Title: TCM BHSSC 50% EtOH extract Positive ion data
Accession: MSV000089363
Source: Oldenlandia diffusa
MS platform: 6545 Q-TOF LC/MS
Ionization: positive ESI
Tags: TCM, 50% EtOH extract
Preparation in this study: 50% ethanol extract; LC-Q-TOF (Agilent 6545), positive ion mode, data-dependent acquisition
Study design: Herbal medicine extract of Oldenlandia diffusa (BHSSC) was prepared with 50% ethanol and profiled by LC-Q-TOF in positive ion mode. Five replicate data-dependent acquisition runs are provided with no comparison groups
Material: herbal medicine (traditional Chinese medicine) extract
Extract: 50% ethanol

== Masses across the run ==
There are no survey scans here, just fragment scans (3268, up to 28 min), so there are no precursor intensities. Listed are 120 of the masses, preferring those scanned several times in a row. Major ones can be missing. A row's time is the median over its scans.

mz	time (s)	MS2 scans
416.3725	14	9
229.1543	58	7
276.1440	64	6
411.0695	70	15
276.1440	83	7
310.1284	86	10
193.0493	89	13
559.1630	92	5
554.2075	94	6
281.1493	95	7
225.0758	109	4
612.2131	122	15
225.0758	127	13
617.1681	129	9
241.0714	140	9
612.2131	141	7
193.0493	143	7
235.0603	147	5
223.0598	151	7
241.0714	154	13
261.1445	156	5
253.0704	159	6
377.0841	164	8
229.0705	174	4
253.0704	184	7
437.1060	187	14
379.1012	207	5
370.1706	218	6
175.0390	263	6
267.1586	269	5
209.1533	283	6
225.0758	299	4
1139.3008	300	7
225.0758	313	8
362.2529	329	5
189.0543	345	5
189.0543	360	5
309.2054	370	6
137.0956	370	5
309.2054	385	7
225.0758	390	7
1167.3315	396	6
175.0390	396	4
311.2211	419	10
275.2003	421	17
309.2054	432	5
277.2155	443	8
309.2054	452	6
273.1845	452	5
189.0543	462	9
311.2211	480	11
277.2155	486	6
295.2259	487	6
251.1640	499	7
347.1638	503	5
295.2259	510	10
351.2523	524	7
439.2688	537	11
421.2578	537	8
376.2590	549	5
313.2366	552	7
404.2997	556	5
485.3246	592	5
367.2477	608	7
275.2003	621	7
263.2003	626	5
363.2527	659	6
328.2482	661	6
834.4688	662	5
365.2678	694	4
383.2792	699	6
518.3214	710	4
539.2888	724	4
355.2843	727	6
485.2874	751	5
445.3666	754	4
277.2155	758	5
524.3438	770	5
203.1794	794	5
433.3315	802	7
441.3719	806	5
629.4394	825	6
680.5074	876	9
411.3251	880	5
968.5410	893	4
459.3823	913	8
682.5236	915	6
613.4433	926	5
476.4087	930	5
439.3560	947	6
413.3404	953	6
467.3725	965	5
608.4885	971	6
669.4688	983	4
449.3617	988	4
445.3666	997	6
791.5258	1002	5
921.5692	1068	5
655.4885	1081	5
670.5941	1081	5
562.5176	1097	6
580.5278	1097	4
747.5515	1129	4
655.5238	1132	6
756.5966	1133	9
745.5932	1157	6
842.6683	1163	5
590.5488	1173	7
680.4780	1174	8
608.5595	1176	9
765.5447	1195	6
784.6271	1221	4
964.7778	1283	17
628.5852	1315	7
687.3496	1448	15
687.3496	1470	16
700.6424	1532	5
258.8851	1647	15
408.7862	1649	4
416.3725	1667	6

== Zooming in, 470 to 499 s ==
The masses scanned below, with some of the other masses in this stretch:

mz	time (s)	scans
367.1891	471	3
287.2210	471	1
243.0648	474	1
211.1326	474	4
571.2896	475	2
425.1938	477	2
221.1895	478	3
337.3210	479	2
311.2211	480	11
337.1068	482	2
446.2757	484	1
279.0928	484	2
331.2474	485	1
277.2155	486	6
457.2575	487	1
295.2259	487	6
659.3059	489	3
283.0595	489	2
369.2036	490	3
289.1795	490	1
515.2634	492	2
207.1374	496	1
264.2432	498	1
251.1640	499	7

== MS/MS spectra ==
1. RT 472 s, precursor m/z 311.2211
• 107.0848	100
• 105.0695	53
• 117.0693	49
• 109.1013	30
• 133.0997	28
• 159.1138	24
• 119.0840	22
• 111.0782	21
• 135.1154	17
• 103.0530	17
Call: C18H31O4+; most likely C18H30O4 as [M+H]+. No structure assigned.
Peak assignments: 135.1154: C10H15+; 119.0840: C9H11+; 117.0693: C9H9+; 109.1013: C8H13+; 107.0848: C8H11+; 105.0695: C8H9+; 103.0530: C8H7+

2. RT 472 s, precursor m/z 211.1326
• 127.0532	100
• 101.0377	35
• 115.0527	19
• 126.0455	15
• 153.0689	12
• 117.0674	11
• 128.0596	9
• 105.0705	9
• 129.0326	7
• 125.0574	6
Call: Ion formula C12H19O3+; adduct and structure open. A better scan would help confirm this.
Peak assignments: 127.0532: C10H7+; 115.0527: C9H7+; 101.0377: C8H5+

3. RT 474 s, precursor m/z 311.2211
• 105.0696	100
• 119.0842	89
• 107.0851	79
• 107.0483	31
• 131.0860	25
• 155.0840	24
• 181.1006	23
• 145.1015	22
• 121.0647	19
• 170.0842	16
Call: Ion formula C18H31O4+; adduct and structure open.
Peak assignments: 155.0840: C12H11+; 121.0647: C8H9O+; 119.0842: C9H11+; 107.0851: C8H11+; 107.0483: C7H7O+; 105.0696: C8H9+

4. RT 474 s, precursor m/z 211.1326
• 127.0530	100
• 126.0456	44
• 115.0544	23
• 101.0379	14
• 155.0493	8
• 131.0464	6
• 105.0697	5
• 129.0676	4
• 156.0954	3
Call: C12H19O3+; most likely C12H18O3 as [M+H]+. No structure assigned.
Peak assignments: 127.0530: C10H7+; 115.0544: C9H7+; 105.0697: C8H9+; 101.0379: C8H5+

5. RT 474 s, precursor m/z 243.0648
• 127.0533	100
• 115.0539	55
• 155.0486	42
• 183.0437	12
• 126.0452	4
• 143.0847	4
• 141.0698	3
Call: C14H11O4+; most likely C14H10O4 as [M+H]+. No structure assigned.
Peak assignments: 183.0437: C12H7O2+; 155.0486: C11H7O+; 127.0533: C10H7+; 115.0539: C9H7+

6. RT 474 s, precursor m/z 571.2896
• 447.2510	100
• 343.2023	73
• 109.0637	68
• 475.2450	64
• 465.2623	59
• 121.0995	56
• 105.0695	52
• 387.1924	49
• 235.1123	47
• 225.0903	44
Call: Tentative composition C32H43O9+.

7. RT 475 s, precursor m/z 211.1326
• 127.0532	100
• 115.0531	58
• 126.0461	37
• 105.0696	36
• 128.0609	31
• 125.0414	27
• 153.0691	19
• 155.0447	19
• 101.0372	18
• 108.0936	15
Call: Ion formula C12H19O3+; adduct and structure open.
Peak assignments: 128.0609: C10H8+•; 127.0532: C10H7+; 115.0531: C9H7+; 105.0696: C8H9+; 101.0372: C8H5+

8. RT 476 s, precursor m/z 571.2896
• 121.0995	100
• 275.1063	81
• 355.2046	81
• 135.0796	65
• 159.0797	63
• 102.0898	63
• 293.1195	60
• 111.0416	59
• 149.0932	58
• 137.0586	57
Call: By mass alone: 135.0796 C9H11O+. No formula scored well. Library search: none.

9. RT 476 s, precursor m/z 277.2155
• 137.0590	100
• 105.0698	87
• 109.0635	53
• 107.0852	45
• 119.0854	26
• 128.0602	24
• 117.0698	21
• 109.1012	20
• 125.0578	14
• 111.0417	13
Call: Ion formula C18H29O2+; adduct and structure open. A better scan would help confirm this.
Chance of each structure for C18H28O2 [M+H]+: 0.21 Bolandiol, CC12CCC3C4CCC(O)C=C4CCC3C1CCC2O; 0.13 19 norandrosterone, CC12CCC3C4CCC(O)CC4CCC3C1CCC2=O; 0.10 19-Nor-5-androstenediol, CC12CCC3C4CCC(O)CC4=CCC3C1CCC2O; 0.56 other
Peak assignments: 137.0590: C8H9O2+; 119.0854: C9H11+; 117.0698: C9H9+; 109.1012: C8H13+; 109.0635: C7H9O+; 107.0852: C8H11+; 105.0698: C8H9+

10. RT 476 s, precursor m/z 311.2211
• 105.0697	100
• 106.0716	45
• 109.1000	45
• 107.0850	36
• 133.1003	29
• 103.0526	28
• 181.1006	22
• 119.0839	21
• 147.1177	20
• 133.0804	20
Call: C18H31O4+; most likely C18H30O4 as [M+H]+. No structure assigned. Much of the strong signal is not assigned to this ion.

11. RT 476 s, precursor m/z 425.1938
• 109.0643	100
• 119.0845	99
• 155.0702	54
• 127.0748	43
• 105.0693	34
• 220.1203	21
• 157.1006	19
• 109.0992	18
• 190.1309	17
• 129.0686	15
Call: By mass alone: 157.1006 C12H13+, 129.0686 C10H9+, 127.0748 C7H11O2+, 119.0845 C9H11+, 109.0643 C7H9O+, 105.0693 C8H9+. No formula scored well. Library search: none.

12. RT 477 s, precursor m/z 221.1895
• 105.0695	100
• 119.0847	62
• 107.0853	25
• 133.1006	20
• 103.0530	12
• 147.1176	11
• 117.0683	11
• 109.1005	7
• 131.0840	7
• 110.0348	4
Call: C15H25O+; most likely C15H24O as [M+H]+. No structure assigned.
Peak assignments: 119.0847: C9H11+; 109.1005: C8H13+; 107.0853: C8H11+; 105.0695: C8H9+; 103.0530: C8H7+

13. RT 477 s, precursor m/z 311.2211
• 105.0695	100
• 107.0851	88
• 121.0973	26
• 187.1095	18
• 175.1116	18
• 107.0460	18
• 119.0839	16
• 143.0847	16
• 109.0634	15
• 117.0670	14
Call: Ion formula C18H31O4+; adduct and structure open.
Peak assignments: 143.0847: C11H11+; 109.0634: C7H9O+; 107.0851: C8H11+; 105.0695: C8H9+

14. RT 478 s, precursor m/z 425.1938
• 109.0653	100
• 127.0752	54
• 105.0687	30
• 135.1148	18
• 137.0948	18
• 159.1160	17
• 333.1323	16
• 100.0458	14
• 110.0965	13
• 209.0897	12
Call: By mass alone: 159.1160 C12H15+, 127.0752 C7H11O2+, 110.0965 C7H12N+, 105.0687 C8H9+. No formula scored well. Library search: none.

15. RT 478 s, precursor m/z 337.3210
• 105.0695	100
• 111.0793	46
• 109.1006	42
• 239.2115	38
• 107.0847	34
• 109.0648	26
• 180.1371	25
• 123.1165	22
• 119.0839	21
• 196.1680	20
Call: By mass alone: 123.1165 C9H15+, 109.1006 C8H13+, 109.0648 C7H9O+, 107.0847 C8H11+, 105.0695 C8H9+. Ranked ion formulas (unconfirmed): C21H41N2O+ 0.31. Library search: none.

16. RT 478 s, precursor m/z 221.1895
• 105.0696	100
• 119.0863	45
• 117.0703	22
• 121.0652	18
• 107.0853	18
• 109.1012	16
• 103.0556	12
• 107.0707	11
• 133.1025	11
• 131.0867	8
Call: Ion formula C15H25O+; adduct and structure open. This ion alone may not settle the call.
Peak assignments: 109.1012: C8H13+; 107.0853: C8H11+; 105.0696: C8H9+

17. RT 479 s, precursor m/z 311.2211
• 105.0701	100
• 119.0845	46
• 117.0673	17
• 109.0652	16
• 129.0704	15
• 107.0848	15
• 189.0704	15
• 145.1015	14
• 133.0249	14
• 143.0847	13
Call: Ion formula C18H31O4+; adduct and structure open.
Peak assignments: 143.0847: C11H11+; 119.0845: C9H11+; 109.0652: C7H9O+; 107.0848: C8H11+; 105.0701: C8H9+

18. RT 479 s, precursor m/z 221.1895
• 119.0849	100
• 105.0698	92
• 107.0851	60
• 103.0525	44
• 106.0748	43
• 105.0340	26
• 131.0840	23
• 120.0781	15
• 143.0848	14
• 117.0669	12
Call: Ion formula C15H25O+; adduct and structure open. This ion alone may not settle the call.
Peak assignments: 119.0849: C9H11+; 107.0851: C8H11+; 105.0698: C8H9+

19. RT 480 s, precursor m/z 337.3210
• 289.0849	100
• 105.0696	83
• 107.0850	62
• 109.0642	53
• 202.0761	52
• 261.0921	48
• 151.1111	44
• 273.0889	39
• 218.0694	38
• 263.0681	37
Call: By mass alone: 151.1111 C10H15O+, 109.0642 C7H9O+, 107.0850 C8H11+, 105.0696 C8H9+. No formula scored well. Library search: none.

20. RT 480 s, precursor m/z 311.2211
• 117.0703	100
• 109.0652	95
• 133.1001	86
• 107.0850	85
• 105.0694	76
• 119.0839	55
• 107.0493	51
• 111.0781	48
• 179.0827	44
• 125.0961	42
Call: C18H31O4+; most likely C18H30O4 as [M+H]+. No structure assigned.

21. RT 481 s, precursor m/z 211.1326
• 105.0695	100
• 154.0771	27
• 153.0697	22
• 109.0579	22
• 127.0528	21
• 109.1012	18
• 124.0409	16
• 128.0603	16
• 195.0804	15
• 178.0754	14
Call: Tentative composition C12H19O3+.

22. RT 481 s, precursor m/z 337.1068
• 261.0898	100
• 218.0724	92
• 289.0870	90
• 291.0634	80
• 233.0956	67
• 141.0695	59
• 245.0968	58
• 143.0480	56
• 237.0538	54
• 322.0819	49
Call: Tentative composition C20H17O5+.
Peak assignments: 322.0819: C19H14O5+•; 291.0634: C18H11O4+; 261.0898: C18H13O2+; 237.0538: C15H9O3+; 233.0956: C17H13O+; 218.0724: C16H10O+•; 143.0480: C10H7O+; 141.0695: C11H9+

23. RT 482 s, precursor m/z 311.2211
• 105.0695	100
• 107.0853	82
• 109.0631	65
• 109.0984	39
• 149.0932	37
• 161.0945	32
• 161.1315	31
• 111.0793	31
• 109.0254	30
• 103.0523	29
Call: Ion formula C18H31O4+; adduct and structure open. Much of the strong signal is not assigned to this ion.

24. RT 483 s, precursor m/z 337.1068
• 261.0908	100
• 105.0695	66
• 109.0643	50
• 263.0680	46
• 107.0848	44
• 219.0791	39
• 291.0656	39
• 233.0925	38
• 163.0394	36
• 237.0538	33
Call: Tentative composition C20H17O5+.

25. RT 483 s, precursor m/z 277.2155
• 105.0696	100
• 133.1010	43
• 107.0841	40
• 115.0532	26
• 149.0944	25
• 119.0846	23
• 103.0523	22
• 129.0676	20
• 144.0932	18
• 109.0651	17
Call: Ion formula C18H29O2+; adduct and structure open.
Chance of each structure for C18H28O2 [M+H]+: 0.23 Bolandiol, CC12CCC3C4CCC(O)C=C4CCC3C1CCC2O; 0.14 19 norandrosterone, CC12CCC3C4CCC(O)CC4CCC3C1CCC2=O; 0.11 19-Nor-5-androstenediol, CC12CCC3C4CCC(O)CC4=CCC3C1CCC2O; 0.52 other
Peak assignments: 149.0944: C10H13O+; 144.0932: C11H12+•; 119.0846: C9H11+; 115.0532: C9H7+; 109.0651: C7H9O+; 107.0841: C8H11+; 105.0696: C8H9+

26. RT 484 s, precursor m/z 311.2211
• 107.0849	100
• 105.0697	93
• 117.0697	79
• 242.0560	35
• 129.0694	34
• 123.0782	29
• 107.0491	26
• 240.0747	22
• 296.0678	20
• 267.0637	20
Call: Ion formula C18H31O4+; adduct and structure open.
Peak assignments: 129.0694: C10H9+; 117.0697: C9H9+; 107.0849: C8H11+; 107.0491: C7H7O+; 105.0697: C8H9+

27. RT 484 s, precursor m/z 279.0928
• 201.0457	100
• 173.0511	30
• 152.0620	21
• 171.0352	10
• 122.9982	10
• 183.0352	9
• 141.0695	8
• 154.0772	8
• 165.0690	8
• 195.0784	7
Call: [M+H]+ of C18H15OP; best candidate, uncertain: Triphenylphosphine oxide, O=P(c1ccccc1)(c1ccccc1)c1ccccc1.
Chance of each structure for C18H15OP [M+H]+: 0.62 Triphenylphosphine oxide, O=P(c1ccccc1)(c1ccccc1)c1ccccc1; 0.38 other
Peak assignments: 201.0457: C12H10OP+; 122.9982: C6H4OP+

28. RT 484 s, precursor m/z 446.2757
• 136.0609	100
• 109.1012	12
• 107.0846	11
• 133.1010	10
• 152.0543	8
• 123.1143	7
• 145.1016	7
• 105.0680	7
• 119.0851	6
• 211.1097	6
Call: By mass alone: 136.0609 C5H6N5+, 119.0851 C9H11+, 109.1012 C8H13+, 107.0846 C8H11+. No formula scored well. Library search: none.

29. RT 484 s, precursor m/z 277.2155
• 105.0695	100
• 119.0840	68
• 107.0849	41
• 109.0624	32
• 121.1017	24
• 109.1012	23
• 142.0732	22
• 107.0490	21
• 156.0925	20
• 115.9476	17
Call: Ion formula C18H29O2+; adduct and structure open.
Chance of each structure for C18H28O2 [M+H]+: 0.23 Bolandiol, CC12CCC3C4CCC(O)C=C4CCC3C1CCC2O; 0.07 19-Nor-5-androstenediol, CC12CCC3C4CCC(O)CC4=CCC3C1CCC2O; 0.70 other
Peak assignments: 119.0840: C9H11+; 109.1012: C8H13+; 107.0849: C8H11+; 107.0490: C7H7O+; 105.0695: C8H9+

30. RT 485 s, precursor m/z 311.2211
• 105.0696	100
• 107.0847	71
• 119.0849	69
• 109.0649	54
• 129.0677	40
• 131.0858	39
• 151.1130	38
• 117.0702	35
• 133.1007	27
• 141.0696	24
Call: Ion formula C18H31O4+; adduct and structure open.
Peak assignments: 141.0696: C11H9+; 131.0858: C10H11+; 119.0849: C9H11+; 117.0702: C9H9+; 109.0649: C7H9O+; 107.0847: C8H11+; 105.0696: C8H9+

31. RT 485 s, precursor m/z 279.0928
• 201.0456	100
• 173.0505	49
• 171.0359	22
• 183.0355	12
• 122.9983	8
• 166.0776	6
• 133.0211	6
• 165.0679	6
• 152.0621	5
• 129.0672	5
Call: [M+H]+ of C18H15OP; best candidate, uncertain: Triphenylphosphine oxide, O=P(c1ccccc1)(c1ccccc1)c1ccccc1.
Chance of each structure for C18H15OP [M+H]+: 0.69 Triphenylphosphine oxide, O=P(c1ccccc1)(c1ccccc1)c1ccccc1; 0.31 other
Peak assignments: 201.0456: C12H10OP+; 122.9983: C6H4OP+

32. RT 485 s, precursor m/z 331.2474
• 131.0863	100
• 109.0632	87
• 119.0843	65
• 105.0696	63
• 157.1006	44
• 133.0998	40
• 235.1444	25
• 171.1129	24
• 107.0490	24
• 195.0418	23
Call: Tentative composition C18H35O5+. This ion alone may not settle the call.

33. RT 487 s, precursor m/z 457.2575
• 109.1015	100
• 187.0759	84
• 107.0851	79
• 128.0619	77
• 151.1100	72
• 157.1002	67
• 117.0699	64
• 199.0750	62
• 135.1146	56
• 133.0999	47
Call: By mass alone: 157.1002 C12H13+, 117.0699 C9H9+, 107.0851 C8H11+. No formula scored well. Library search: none.

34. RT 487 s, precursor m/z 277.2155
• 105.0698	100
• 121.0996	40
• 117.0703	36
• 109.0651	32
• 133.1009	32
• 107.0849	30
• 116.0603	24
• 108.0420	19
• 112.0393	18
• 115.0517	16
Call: Ion formula C18H29O2+; adduct and structure open.

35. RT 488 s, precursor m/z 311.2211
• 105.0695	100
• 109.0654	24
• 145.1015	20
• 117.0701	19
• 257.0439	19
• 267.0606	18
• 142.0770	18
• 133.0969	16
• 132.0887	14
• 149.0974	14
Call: Tentative composition C18H31O4+.

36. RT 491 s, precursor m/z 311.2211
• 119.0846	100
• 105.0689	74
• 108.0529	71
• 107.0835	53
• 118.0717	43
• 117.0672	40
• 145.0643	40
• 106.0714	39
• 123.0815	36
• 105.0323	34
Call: Tentative composition C18H31O4+. Much of the strong signal is not assigned to this ion.

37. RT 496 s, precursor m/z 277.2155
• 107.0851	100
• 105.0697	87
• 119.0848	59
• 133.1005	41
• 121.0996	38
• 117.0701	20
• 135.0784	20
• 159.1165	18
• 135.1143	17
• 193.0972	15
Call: Ion formula C18H29O2+; adduct and structure open. A better scan would help confirm this.
Peak assignments: 159.1165: C12H15+; 119.0848: C9H11+; 117.0701: C9H9+; 107.0851: C8H11+; 105.0697: C8H9+

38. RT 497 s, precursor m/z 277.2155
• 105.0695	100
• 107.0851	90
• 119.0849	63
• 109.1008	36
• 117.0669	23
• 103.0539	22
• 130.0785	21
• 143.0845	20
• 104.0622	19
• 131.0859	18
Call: Ion formula C18H29O2+; adduct and structure open.
Peak assignments: 143.0845: C11H11+; 119.0849: C9H11+; 109.1008: C8H13+; 107.0851: C8H11+; 105.0695: C8H9+; 104.0622: C8H8+•; 103.0539: C8H7+

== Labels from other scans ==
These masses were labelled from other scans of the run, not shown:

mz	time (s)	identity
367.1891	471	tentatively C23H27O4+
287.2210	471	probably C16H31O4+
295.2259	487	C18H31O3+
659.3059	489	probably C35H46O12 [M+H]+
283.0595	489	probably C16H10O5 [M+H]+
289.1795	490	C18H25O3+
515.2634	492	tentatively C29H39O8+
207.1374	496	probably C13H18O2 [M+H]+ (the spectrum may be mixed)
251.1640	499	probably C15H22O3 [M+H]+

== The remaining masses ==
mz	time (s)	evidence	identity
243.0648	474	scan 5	probably C14H10O4 [M+H]+
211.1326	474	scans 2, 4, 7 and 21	probably C12H18O3 [M+H]+
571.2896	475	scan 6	tentatively C32H43O9+
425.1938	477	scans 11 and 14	not assigned
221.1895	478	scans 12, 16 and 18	probably C15H24O [M+H]+
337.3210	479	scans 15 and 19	not assigned
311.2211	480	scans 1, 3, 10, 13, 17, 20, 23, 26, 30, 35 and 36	probably C18H30O4 [M+H]+
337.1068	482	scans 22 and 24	tentatively C20H17O5+
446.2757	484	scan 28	not assigned
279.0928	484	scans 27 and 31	tentatively Triphenylphosphine oxide, C18H15OP [M+H]+, usually a lab contaminant
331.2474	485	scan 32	tentatively C18H35O5+
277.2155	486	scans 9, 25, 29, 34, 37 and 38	probably C18H29O2+
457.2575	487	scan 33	not assigned
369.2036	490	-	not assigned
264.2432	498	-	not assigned